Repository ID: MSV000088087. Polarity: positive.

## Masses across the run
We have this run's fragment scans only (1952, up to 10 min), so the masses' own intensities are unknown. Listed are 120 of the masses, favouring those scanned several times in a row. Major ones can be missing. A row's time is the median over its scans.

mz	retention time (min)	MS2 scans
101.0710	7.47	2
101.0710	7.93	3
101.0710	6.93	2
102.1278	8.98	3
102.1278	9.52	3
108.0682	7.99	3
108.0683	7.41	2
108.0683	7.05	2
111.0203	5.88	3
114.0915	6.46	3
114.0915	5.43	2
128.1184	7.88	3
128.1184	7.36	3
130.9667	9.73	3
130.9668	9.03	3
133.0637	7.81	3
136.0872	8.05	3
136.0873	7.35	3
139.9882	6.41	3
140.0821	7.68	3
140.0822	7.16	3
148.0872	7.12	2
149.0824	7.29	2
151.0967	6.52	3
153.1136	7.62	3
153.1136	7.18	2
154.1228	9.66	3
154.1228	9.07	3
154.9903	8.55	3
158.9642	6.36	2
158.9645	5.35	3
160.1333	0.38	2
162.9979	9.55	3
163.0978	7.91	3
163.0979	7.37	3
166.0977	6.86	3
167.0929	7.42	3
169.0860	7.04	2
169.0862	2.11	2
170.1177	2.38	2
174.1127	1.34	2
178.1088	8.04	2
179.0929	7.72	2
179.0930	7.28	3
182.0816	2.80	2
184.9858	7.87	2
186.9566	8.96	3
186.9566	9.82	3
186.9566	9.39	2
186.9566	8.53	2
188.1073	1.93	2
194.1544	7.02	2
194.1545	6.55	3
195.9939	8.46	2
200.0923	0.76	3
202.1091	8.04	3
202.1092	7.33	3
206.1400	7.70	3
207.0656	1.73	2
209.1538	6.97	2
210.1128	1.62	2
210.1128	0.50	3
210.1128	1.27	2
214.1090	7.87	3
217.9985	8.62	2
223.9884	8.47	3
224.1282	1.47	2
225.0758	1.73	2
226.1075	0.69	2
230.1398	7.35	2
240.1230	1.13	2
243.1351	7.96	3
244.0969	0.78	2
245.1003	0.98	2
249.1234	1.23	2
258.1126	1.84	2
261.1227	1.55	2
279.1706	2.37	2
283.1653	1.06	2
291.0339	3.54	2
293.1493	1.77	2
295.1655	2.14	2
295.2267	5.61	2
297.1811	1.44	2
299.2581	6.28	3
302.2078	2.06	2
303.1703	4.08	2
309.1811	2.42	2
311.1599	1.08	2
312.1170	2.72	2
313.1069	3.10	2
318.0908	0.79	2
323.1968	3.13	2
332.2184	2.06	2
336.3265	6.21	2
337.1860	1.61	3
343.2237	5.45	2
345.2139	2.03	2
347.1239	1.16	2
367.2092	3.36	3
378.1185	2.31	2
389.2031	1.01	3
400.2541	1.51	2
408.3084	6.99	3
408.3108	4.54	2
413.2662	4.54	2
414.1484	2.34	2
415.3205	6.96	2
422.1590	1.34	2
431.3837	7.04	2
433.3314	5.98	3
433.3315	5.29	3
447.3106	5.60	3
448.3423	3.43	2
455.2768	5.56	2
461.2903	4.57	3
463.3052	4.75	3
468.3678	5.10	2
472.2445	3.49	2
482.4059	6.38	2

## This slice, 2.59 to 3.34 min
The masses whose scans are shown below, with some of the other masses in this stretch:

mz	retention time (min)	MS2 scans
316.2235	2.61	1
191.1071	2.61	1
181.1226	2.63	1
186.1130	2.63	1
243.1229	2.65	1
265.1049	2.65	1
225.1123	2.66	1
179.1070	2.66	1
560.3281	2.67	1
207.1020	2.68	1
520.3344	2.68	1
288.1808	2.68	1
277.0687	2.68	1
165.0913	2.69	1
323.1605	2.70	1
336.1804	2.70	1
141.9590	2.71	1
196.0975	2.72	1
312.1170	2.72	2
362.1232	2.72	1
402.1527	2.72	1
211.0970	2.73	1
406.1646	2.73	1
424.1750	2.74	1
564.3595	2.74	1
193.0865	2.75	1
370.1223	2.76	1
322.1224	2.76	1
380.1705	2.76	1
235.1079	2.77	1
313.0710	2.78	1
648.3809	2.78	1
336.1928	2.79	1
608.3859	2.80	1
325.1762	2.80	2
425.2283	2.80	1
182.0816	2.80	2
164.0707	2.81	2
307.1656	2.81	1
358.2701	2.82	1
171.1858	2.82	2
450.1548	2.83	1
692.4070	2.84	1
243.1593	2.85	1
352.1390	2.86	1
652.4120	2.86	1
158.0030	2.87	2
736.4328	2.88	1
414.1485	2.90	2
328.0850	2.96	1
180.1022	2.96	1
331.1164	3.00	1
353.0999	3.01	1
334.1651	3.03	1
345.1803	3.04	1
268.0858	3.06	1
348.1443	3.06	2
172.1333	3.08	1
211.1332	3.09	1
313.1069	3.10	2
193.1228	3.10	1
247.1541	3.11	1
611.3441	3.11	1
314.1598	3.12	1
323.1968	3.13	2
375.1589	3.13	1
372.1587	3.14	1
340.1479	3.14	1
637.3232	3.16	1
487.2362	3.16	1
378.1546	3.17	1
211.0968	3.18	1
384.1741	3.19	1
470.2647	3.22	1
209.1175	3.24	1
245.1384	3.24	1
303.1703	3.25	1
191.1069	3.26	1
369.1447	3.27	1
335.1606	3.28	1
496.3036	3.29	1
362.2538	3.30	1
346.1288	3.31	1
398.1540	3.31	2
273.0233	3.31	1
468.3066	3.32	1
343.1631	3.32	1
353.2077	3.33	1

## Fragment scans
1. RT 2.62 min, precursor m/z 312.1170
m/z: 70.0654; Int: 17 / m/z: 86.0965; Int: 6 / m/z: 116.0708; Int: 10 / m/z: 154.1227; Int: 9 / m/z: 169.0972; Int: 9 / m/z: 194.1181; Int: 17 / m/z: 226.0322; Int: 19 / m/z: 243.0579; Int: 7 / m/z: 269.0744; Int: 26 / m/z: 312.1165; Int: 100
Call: Best ion formula, uncertain: C17H18N3OS+. (p = 0.58). Class: Benzothiazepines.
Candidates for C17H17N3OS [M+H]+, with the chance of each:
6-piperazin-1-ylbenzo[b][1,4]benzothiazepin-2-ol, Oc1ccc2c(c1)Sc1ccccc1C(N1CCNCC1)=N2: 0.38
none of these: 0.62
Annotated peaks:
m/z 312.1165 precursor
m/z 269.0744 C15H13N2OS+ loss of C2H5N
m/z 226.0322 C13H8NOS+ loss of C4H10N2
m/z 86.0965 C5H12N+
m/z 70.0654 C4H8N+

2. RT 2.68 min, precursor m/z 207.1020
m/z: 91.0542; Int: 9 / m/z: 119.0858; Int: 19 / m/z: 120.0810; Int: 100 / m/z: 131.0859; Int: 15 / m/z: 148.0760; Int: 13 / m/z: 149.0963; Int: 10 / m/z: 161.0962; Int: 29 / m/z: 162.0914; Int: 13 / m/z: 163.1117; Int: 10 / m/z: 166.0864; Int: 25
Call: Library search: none. Formula: undetermined. Neutral losses: CH2O2 to 161.0962. Small ions: 163.1117 C11H15O+, 149.0963 C10H13O+, 131.0859 C10H11+, 119.0858 C9H11+, 91.0542 C7H7+.

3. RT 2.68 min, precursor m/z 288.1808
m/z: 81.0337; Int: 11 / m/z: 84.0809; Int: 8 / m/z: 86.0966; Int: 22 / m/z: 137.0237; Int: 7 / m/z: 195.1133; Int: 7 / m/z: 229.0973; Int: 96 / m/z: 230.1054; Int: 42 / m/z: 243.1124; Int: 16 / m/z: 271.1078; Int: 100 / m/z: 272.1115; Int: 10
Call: Best ion formula, uncertain: C14H26NO5+. This scan alone may not settle the call. Some main peaks are unassigned, so the spectrum may be mixed.

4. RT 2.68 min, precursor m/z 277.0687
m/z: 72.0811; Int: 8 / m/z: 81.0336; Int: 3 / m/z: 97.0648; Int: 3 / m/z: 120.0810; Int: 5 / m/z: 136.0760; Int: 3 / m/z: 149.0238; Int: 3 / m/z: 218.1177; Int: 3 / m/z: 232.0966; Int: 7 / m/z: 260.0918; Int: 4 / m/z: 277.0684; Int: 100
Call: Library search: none. Formula: undetermined. Small ions: 97.0648 C6H9O+, 81.0336 C5H5O+, 72.0811 C4H10N+.

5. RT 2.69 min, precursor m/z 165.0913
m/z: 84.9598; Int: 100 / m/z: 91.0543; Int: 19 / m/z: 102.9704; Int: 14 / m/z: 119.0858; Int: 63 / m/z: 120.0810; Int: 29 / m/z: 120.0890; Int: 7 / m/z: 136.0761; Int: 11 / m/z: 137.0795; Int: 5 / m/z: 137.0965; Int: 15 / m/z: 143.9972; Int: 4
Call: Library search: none. Formula: undetermined. Neutral losses: CO to 137.0965, CH2O2 to 119.0858. Small ions: 137.0965 C9H13O+, 136.0761 C8H10NO+, 120.0810 C8H10N+, 119.0858 C9H11+, 91.0543 C7H7+. Often a marker: 120.0810 (phenylalanine immonium), 91.0543 (benzyl or tropylium); isomers are possible.

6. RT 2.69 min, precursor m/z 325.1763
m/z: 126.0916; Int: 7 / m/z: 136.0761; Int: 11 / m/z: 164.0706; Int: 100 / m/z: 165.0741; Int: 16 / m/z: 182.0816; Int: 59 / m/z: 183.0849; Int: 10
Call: Likely formula C16H24N2O5 ([M+H]+, ion C16H25N2O5+). This scan alone may not settle the call. (p = 0.73).
Annotated peaks:
m/z 182.0816 C9H12NO3+
m/z 164.0706 C9H10NO2+
m/z 136.0761 C8H10NO+
m/z 126.0916 C7H12NO+

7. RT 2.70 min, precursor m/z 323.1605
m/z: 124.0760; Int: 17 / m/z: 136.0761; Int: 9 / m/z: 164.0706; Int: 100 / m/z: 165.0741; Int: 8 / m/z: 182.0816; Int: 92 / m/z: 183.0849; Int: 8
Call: Best ion formula, uncertain: C16H23N2O5+. (p = 0.51).
Annotated peaks:
m/z 182.0816 C9H12NO3+
m/z 164.0706 C9H10NO2+
m/z 136.0761 C8H10NO+
m/z 124.0760 C7H10NO+

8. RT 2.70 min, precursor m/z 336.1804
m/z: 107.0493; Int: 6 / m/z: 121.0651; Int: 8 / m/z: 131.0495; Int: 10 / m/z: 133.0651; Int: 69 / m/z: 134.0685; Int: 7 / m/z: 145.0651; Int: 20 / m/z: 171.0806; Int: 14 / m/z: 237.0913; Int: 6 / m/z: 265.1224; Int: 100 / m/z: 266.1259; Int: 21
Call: Likely formula C18H22O5 ([M+NH4]+, ion C18H26NO5+). (p = 0.95).
Annotated peaks:
m/z 265.1224 C18H17O2+
m/z 237.0913 C16H13O2+
m/z 171.0806 C12H11O+
m/z 145.0651 C10H9O+
m/z 133.0651 C9H9O+
m/z 131.0495 C9H7O+
m/z 121.0651 C8H9O+
m/z 107.0493 C7H7O+

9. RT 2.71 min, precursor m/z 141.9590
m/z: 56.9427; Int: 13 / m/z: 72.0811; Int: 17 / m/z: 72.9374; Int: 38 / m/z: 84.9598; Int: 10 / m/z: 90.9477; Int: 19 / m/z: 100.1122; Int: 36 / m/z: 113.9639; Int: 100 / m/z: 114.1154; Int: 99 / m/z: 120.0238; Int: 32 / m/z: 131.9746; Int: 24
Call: Likely inorganic or metal-containing ion. (p = 0.80)

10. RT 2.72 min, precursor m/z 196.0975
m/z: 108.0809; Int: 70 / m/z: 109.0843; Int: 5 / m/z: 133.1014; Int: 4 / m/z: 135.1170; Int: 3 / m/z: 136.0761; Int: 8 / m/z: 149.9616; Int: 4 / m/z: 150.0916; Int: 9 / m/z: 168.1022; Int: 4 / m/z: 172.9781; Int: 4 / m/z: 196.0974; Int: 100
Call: Best ion formula, uncertain: C10H14NO3+. (p = 0.78).
Candidates for C10H13NO3 [M+H]+, with the chance of each:
3-(5-formyl-2,4-dimethyl-1H-pyrrol-3-yl)propanoic acid, Cc1[nH]c(C=O)c(C)c1CCC(=O)O: 0.14
none of these: 0.86
Annotated peaks:
m/z 196.0974 precursor
m/z 168.1022 C9H14NO2+ loss of CO
m/z 150.0916 C9H12NO+ loss of CH2O2
m/z 136.0761 C8H10NO+ loss of C2H4O2
m/z 108.0809 C7H10N+ loss of C3H4O3

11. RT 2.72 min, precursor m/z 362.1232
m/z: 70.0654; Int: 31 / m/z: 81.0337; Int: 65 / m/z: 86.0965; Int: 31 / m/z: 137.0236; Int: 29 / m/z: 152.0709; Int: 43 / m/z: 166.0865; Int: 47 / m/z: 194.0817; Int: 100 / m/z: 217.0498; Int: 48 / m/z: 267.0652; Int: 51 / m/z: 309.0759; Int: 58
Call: Best ion formula, uncertain: C18H20NO7+. (p = 0.86).
Annotated peaks:
m/z 309.0759 C18H13O5+ loss of 2 H2O + NH3
m/z 267.0652 C16H11O4+
m/z 217.0498 C12H9O4+
m/z 194.0817 C10H12NO3+
m/z 166.0865 C9H12NO2+
m/z 152.0709 C8H10NO2+
m/z 137.0236 C7H5O3+
m/z 86.0965 C5H12N+
m/z 81.0337 C5H5O+
m/z 70.0654 C4H8N+

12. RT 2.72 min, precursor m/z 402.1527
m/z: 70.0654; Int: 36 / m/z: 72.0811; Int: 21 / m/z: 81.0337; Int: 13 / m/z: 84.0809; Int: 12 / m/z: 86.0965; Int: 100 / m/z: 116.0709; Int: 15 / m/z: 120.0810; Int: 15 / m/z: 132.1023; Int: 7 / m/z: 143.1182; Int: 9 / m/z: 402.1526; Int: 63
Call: Best ion formula, uncertain: C19H25NNaO7+. This ion alone may not settle the call. (p = 0.84).
Annotated peaks:
m/z 402.1526 precursor
m/z 132.1023 C6H14NO2+
m/z 120.0810 C8H10N+
m/z 116.0709 C5H10NO2+
m/z 86.0965 C5H12N+
m/z 84.0809 C5H10N+
m/z 81.0337 C5H5O+
m/z 72.0811 C4H10N+
m/z 70.0654 C4H8N+

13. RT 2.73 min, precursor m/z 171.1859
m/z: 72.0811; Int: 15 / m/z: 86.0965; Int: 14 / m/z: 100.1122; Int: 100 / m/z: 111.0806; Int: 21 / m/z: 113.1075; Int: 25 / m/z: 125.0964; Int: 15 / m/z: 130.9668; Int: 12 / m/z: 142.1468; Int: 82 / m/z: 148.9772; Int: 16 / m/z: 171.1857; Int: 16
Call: Likely formula C10H22N2 ([M+H]+, ion C10H23N2+). (p = 0.87).
Candidates for C10H22N2 [M+H]+, with the chance of each:
N,N,N',N'-tetraethylethene-1,2-diamine, CCN(C=CN(CC)CC)CC: 0.15
none of these: 0.85
Annotated peaks:
m/z 171.1857 precursor
m/z 113.1075 C6H13N2+ loss of C4H10
m/z 100.1122 C6H14N+ loss of C4H9N
m/z 86.0965 C5H12N+ loss of C5H11N
m/z 72.0811 C4H10N+ loss of C6H13N

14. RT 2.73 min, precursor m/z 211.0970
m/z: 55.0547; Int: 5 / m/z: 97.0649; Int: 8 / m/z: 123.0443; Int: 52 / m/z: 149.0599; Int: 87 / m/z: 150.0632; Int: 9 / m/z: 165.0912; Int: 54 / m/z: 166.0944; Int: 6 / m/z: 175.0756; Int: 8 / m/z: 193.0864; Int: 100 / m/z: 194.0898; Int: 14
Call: Likely formula C11H14O4 ([M+H]+, ion C11H15O4+). (p = 0.99).
Candidates for C11H14O4 [M+H]+, with the chance of each:
O=C(O)CCCCc1cc(O)cc(O)c1: 0.42
5-34DiHydroxyPhenylValeric acid, O=C(O)CCCCc1ccc(O)c(O)c1: 0.08
none of these: 0.50
Annotated peaks:
m/z 193.0864 C11H13O3+ loss of H2O
m/z 175.0756 C11H11O2+ loss of 2 H2O
m/z 165.0912 C10H13O2+ loss of CH2O2
m/z 149.0599 C9H9O2+ loss of C2H6O2
m/z 123.0443 C7H7O2+ loss of C4H8O2
m/z 97.0649 C6H9O+
m/z 55.0547 C4H7+

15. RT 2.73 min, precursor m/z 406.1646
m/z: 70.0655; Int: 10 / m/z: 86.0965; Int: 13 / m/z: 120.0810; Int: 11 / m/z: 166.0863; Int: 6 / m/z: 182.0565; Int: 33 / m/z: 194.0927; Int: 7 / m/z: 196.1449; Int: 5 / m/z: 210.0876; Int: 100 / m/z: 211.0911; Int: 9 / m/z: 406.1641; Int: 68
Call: Best ion formula, uncertain: C19H25ClN5O3+. This ion alone may not settle the call. (p = 0.64).
Annotated peaks:
m/z 406.1641 precursor
m/z 210.0876 C9H12N3O3+
m/z 196.1449 C10H18N3O+
m/z 194.0927 C9H12N3O2+
m/z 182.0565 C7H8N3O3+
m/z 120.0810 C8H10N+
m/z 86.0965 C5H12N+
m/z 70.0655 C4H8N+

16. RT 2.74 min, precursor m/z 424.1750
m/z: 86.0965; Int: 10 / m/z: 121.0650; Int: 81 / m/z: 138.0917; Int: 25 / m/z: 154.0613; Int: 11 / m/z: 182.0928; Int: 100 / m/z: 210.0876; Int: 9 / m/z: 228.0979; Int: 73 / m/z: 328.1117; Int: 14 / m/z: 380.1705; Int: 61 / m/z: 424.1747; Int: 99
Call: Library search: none. Formula: undetermined. Small ions: 154.0613 C6H8N3O2+, 138.0917 C8H12NO+, 121.0650 C8H9O+, 86.0965 C5H12N+.

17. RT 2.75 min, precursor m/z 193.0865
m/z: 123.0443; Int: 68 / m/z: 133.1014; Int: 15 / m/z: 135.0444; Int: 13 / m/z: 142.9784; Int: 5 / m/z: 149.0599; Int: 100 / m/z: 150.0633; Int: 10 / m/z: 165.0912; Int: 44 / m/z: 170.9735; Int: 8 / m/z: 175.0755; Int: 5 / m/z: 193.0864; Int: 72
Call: Elutes with scan 14, and together they fit one molecule, C11H14O4, as [M+H]+ there and [M+H-H2O]+ here. The ion is then C11H13O3+.
Annotated peaks:
m/z 193.0864 precursor
m/z 175.0755 C11H11O2+ loss of H2O
m/z 165.0912 C10H13O2+ loss of CO
m/z 149.0599 C9H9O2+ loss of C2H4O
m/z 135.0444 C8H7O2+ loss of C3H6O
m/z 123.0443 C7H7O2+ loss of C4H6O

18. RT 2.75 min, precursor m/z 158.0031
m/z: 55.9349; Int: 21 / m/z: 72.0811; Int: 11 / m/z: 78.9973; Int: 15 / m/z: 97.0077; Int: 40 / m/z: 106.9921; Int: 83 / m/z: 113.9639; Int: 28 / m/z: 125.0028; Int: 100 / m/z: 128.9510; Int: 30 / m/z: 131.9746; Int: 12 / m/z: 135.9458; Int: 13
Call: Likely inorganic or metal-containing ion. This scan alone may not settle the call. (p = 0.78)

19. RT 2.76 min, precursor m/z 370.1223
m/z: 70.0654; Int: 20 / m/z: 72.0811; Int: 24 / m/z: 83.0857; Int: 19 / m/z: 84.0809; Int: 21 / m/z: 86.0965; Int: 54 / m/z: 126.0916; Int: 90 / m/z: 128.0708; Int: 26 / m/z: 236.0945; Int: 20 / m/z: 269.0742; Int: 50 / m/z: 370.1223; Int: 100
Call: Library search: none. Ranked ion formulas (unconfirmed): C19H20N3O3S+ 0.86. Top candidate: [M+H]+ of C19H19N3O3S. Under C19H20N3O3S+: peaks explained: 269.0742 C15H13N2OS+, 128.0708 C6H10NO2+, 126.0916 C7H12NO+, 86.0965 C5H12N+, 84.0809 C5H10N+, 83.0857 C6H11+, 72.0811 C4H10N+, 70.0654 C4H8N+.

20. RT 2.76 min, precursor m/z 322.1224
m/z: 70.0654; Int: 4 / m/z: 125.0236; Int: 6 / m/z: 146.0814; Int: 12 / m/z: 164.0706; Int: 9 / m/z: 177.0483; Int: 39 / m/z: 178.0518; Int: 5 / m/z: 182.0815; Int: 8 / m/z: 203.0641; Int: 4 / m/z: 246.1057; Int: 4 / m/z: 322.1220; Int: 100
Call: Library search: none. Ranked ion formulas (unconfirmed): C15H20N3O3S+ 0.68. Top candidate: [M+H]+ of C15H19N3O3S. Under C15H20N3O3S+: fragment formulas: 246.1057 C13H16N3S+, 203.0641 C11H11N2S+, 182.0815 C9H12NO3+, 177.0483 C9H9N2S+, 164.0706 C9H10NO2+, 146.0814 C6H12NO3+, 125.0236 C6H5O3+, 70.0654 C4H8N+.

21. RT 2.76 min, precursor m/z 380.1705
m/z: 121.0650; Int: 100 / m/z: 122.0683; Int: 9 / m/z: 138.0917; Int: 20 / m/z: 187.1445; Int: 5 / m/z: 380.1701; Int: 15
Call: Best ion formula, uncertain: C19H26NO7+. (p = 0.88).
Annotated peaks:
m/z 380.1701 precursor
m/z 138.0917 C8H12NO+
m/z 121.0650 C8H9O+

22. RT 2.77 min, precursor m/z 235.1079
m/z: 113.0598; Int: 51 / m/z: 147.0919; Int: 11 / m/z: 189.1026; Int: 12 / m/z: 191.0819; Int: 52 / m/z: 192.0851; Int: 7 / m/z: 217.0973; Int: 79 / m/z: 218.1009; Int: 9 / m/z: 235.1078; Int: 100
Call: Tentatively 4-(2-hydroxyethyl)-6,7-dimethyl-1H-quinoxaline-2,3-dione, Cc1cc2[nH]c(=O)c(=O)n(CCO)c2cc1C (C12H14N2O3, [M+H]+). (p = 0.53).
Candidates for C12H14N2O3 [M+H]+, with the chance of each:
4-(2-hydroxyethyl)-6,7-dimethyl-1H-quinoxaline-2,3-dione, Cc1cc2[nH]c(=O)c(=O)n(CCO)c2cc1C: 0.53
none of these: 0.47
Annotated peaks:
m/z 235.1078 precursor
m/z 217.0973 C12H13N2O2+ loss of H2O
m/z 191.0819 C10H11N2O2+ loss of C2H4O
m/z 189.1026 C11H13N2O+ loss of CH2O2
m/z 147.0919 C9H11N2+ loss of C3H4O3
m/z 113.0598 C6H9O2+

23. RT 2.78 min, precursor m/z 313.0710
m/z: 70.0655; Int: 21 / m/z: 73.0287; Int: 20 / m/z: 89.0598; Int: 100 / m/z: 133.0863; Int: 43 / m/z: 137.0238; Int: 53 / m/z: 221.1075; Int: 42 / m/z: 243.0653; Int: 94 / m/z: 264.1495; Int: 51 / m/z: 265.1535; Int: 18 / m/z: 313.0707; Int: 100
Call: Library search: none. Formula: undetermined. Small ions: 133.0863 C6H13O3+, 89.0598 C4H9O2+, 73.0287 C3H5O2+, 70.0655 C4H8N+. Often a marker: 133.0863 (polyethylene glycol unit), 89.0598 (polyethylene glycol unit), 70.0655 (proline immonium); isomers are possible.

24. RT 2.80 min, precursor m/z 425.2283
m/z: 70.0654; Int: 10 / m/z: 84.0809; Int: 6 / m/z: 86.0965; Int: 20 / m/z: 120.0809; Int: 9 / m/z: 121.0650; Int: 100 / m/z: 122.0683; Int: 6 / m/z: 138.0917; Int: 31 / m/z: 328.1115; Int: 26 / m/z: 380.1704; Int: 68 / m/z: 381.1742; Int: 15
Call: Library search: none. Ranked ion formulas (unconfirmed): C21H33N2O7+ 0.37. Neutral losses: C2H7N to 380.1704. Small ions: 138.0917 C8H12NO+, 121.0650 C8H9O+, 120.0809 C8H10N+, 86.0965 C5H12N+, 84.0809 C5H10N+, 70.0654 C4H8N+. Often a marker: 86.0965 (leucine or isoleucine immonium); isomers are possible.

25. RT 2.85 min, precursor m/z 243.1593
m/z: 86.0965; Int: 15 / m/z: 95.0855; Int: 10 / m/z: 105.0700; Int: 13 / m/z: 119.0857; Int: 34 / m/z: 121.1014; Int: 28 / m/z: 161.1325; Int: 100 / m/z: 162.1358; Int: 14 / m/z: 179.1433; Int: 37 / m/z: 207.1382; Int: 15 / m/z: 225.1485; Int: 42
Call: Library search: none. Formula: undetermined. Neutral losses: H2O to 225.1485, 2 H2O to 207.1382, CH2O2 + H2O to 179.1433. Small ions: 121.1014 C9H13+, 95.0855 C7H11+, 86.0965 C5H12N+. Often a marker: 86.0965 (leucine or isoleucine immonium); isomers are possible.

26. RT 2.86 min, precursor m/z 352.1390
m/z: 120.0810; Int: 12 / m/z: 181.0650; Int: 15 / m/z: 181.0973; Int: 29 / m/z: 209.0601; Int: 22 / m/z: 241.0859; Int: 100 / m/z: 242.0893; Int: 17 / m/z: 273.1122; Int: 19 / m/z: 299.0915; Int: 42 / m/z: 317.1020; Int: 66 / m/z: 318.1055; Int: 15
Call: Likely formula C17H18O7 ([M+NH4]+, ion C17H22NO7+). (p = 0.89).
Annotated peaks:
m/z 317.1020 C17H17O6+ loss of H2O + NH3
m/z 299.0915 C17H15O5+ loss of 2 H2O + NH3
m/z 273.1122 C16H17O4+ loss of CH5NO3
m/z 241.0859 C15H13O3+
m/z 209.0601 C14H9O2+
m/z 181.0650 C13H9O+

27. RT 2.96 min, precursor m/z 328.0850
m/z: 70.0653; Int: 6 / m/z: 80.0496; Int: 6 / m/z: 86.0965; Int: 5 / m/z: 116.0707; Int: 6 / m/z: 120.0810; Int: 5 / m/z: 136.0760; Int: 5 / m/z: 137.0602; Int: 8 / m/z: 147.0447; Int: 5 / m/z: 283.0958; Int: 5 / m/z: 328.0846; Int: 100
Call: The ion is C14H18NO6S+. This scan alone may not settle the call. (p = 0.94).
Annotated peaks:
m/z 328.0846 precursor
m/z 147.0447 C9H7O2+
m/z 137.0602 C8H9O2+

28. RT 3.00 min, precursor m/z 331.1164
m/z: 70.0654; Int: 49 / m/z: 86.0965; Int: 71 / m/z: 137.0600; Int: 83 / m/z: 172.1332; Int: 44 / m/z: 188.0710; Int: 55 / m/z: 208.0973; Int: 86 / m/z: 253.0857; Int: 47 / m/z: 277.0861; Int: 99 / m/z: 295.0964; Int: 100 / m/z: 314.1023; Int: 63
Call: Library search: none. Formula: undetermined. Neutral losses: 2 H2O to 295.0964, 3 H2O to 277.0861. Small ions: 172.1332 C9H18NO2+, 137.0600 C8H9O2+, 86.0965 C5H12N+, 70.0654 C4H8N+. Often a marker: 86.0965 (leucine or isoleucine immonium), 70.0654 (proline immonium); isomers are possible.

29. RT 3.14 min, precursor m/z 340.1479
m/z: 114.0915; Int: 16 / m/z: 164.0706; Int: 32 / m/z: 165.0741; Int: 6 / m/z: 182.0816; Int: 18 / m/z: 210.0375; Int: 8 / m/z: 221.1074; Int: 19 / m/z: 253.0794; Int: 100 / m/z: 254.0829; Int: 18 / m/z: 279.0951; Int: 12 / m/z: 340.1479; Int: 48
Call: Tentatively Quetiapine Hydroxy Impurity, OCCN1CCN(C2=Nc3ccccc3Sc3ccccc32)CC1 (C19H21N3OS, [M+H]+). (p = 0.65). Class: Benzothiazepines.
Candidates for C19H21N3OS [M+H]+, with the chance of each:
Quetiapine Hydroxy Impurity, OCCN1CCN(C2=Nc3ccccc3Sc3ccccc32)CC1: 0.65
[CH2-][S+]1C2=C(C=C=C2)C(N2CCN(CCO)CC2)=Nc2ccccc21 (in silico): 0.03
none of these: 0.32
Annotated peaks:
m/z 340.1479 precursor
m/z 279.0951 C17H15N2S+ loss of C2H7NO
m/z 253.0794 C15H13N2S+ loss of C4H9NO
m/z 221.1074 C15H13N2+
m/z 210.0375 C13H8NS+
m/z 114.0915 C6H12NO+

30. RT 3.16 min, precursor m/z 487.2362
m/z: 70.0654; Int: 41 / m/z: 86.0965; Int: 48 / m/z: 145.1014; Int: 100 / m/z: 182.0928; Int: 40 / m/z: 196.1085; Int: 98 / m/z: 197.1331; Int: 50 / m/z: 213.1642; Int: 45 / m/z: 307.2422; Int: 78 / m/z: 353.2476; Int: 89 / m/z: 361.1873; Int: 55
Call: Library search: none. Formula: undetermined. Small ions: 145.1014 C11H13+, 86.0965 C5H12N+, 70.0654 C4H8N+. Often a marker: 86.0965 (leucine or isoleucine immonium), 70.0654 (proline immonium); isomers are possible.

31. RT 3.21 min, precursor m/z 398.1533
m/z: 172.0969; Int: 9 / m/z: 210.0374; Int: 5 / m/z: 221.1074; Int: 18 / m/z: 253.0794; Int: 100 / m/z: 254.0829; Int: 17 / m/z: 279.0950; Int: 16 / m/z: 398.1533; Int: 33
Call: [M+H]+ of C21H23N3O3S, probably O=C(O)COCCN1CCN(C2=Nc3ccccc3Sc3ccccc32)CC1. (p = 0.74). Class: Benzothiazepines.
Candidates for C21H23N3O3S [M+H]+, with the chance of each:
O=C(O)COCCN1CCN(C2=Nc3ccccc3Sc3ccccc32)CC1: 0.74
none of these: 0.26
Annotated peaks:
m/z 398.1533 precursor
m/z 279.0950 C17H15N2S+
m/z 253.0794 C15H13N2S+
m/z 221.1074 C15H13N2+
m/z 210.0374 C13H8NS+
m/z 172.0969 C8H14NO3+

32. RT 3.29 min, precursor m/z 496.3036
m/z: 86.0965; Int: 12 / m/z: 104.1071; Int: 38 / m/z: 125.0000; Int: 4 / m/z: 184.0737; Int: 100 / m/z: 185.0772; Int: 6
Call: [M+H]+ of PC 15:0, C23H46NO8P. (p = 0.94).
Annotated peaks:
m/z 184.0737 C5H15NO4P+
m/z 125.0000 C2H6O4P+
m/z 104.1071 C5H14NO+
m/z 86.0965 C5H12N+

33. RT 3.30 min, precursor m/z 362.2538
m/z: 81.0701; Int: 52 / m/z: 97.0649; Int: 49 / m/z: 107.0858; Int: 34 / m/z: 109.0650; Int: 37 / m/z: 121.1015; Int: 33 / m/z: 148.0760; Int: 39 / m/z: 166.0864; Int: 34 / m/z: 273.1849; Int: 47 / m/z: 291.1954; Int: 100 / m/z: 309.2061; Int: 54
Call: The ion is C18H36NO6+. (p = 0.98).
Annotated peaks:
m/z 309.2061 C18H29O4+ loss of 2 H2O + NH3
m/z 291.1954 C18H27O3+
m/z 273.1849 C18H25O2+
m/z 166.0864 C9H12NO2+
m/z 121.1015 C9H13+
m/z 109.0650 C7H9O+
m/z 107.0858 C8H11+
m/z 97.0649 C6H9O+
m/z 81.0701 C6H9+

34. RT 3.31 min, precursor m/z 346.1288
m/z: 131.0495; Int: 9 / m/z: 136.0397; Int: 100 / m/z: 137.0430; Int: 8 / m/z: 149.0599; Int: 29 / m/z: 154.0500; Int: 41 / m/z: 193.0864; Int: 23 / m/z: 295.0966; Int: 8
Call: Likely formula C18H19NO6 ([M+H]+, ion C18H20NO6+). (p = 0.96). Class: Benzene and substituted derivatives.
Annotated peaks:
m/z 193.0864 C11H13O3+
m/z 154.0500 C7H8NO3+
m/z 149.0599 C9H9O2+
m/z 136.0397 C7H6NO2+
m/z 131.0495 C9H7O+

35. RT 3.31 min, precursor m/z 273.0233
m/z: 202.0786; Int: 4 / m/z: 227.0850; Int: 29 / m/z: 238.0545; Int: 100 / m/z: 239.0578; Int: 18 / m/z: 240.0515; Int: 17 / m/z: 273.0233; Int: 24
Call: Best ion formula, uncertain: C16H11Cl2+. (p = 0.66).
Annotated peaks:
m/z 273.0233 precursor
m/z 238.0545 C16H11Cl+•

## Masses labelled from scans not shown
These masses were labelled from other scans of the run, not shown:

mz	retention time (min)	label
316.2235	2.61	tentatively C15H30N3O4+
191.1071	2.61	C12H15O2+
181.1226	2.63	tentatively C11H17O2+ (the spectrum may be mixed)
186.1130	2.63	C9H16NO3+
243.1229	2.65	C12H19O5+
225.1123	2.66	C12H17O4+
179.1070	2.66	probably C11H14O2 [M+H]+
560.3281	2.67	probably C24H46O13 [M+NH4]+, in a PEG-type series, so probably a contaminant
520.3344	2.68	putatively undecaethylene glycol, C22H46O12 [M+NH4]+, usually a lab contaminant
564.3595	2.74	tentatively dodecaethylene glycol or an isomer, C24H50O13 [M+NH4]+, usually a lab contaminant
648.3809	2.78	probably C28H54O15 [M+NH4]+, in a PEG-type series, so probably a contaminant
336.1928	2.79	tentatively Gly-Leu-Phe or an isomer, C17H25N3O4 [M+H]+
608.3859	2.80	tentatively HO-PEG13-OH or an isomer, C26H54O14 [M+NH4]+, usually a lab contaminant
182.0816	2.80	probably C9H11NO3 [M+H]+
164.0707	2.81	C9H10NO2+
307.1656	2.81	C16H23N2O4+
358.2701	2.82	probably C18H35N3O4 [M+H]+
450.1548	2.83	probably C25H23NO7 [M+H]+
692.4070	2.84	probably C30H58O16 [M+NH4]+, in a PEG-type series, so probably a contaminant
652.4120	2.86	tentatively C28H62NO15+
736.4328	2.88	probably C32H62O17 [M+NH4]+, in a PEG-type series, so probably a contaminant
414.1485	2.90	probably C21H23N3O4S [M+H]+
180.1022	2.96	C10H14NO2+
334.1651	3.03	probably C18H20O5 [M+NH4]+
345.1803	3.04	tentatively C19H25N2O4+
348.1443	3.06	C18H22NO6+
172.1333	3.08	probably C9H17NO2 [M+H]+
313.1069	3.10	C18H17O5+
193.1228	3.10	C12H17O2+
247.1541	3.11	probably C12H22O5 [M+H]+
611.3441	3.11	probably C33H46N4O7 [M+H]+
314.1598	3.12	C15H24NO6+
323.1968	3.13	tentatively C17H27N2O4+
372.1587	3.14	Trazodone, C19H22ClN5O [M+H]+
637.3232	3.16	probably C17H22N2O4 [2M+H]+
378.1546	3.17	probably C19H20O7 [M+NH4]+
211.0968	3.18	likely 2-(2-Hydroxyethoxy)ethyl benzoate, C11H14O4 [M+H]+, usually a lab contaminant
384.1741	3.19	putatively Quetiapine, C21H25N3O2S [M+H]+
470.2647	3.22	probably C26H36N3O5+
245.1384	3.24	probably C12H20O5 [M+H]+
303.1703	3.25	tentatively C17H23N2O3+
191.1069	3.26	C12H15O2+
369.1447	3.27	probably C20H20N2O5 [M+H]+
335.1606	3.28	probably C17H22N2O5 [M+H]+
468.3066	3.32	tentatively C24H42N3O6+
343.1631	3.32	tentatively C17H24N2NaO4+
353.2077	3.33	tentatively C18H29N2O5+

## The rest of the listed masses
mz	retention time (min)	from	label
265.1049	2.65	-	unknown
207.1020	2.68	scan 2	unknown
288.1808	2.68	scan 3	tentatively C14H26NO5+ (the spectrum may be mixed)
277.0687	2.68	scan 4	unknown
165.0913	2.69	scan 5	unknown
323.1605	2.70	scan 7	tentatively C16H23N2O5+
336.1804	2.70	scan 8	probably C18H22O5 [M+NH4]+
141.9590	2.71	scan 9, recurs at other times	probably an inorganic or metal-containing ion (perhaps background, or a peak's tail)
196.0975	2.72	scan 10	tentatively C10H14NO3+
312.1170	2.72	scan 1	tentatively C17H18N3OS+
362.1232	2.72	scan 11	tentatively C18H20NO7+
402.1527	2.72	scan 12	tentatively C19H25NNaO7+
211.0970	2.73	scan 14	probably C11H14O4 [M+H]+
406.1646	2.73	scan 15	tentatively C19H25ClN5O3+
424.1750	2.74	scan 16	unknown
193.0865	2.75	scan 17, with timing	probably [M+H-H2O]+ of the molecule that gives 211.0970 (C11H14O4)
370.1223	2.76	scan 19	unknown
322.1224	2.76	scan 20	unknown
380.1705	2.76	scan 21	tentatively C19H26NO7+
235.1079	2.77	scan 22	tentatively 4-(2-hydroxyethyl)-6,7-dimethyl-1H-quinoxaline-2,3-dione, C12H14N2O3 [M+H]+
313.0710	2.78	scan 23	unknown
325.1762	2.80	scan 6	probably C16H24N2O5 [M+H]+
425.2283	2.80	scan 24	unknown
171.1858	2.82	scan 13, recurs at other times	probably C10H22N2 [M+H]+ (perhaps background, or a peak's tail)
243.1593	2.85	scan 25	unknown
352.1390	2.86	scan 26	probably C17H18O7 [M+NH4]+
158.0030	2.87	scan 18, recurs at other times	probably an inorganic or metal-containing ion (perhaps background, or a peak's tail)
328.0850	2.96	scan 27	probably C14H18NO6S+
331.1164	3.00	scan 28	unknown
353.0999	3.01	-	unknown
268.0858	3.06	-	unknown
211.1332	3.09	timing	probably [M+H-2H2O]+ of the molecule that gives 247.1541 (C12H22O5)
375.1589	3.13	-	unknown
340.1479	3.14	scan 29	tentatively Quetiapine Hydroxy Impurity, C19H21N3OS [M+H]+
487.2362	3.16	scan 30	unknown
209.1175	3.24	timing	probably [M+H-2H2O]+ of the molecule that gives 245.1384 (C12H20O5)
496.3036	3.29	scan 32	PC 15:0, C23H46NO8P [M+H]+
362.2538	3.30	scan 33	C18H36NO6+
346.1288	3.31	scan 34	probably C18H19NO6 [M+H]+
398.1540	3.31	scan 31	likely O=C(O)COCCN1CCN(C2=Nc3ccccc3Sc3ccccc32)CC1, C21H23N3O3S [M+H]+
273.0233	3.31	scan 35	tentatively C16H11Cl2+

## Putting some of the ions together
- At 2.73 min, 2 masses probably come from one molecule, C11H14O4: 211.0970 [M+H]+ and 193.0865 [M+H-H2O]+.
- At 3.11 min, 2 masses probably come from one molecule, C12H22O5: 247.1541 [M+H]+ and 211.1332 [M+H-2H2O]+.
- At 3.24 min, 2 masses probably come from one molecule, C12H20O5: 245.1384 [M+H]+ and 209.1175 [M+H-2H2O]+.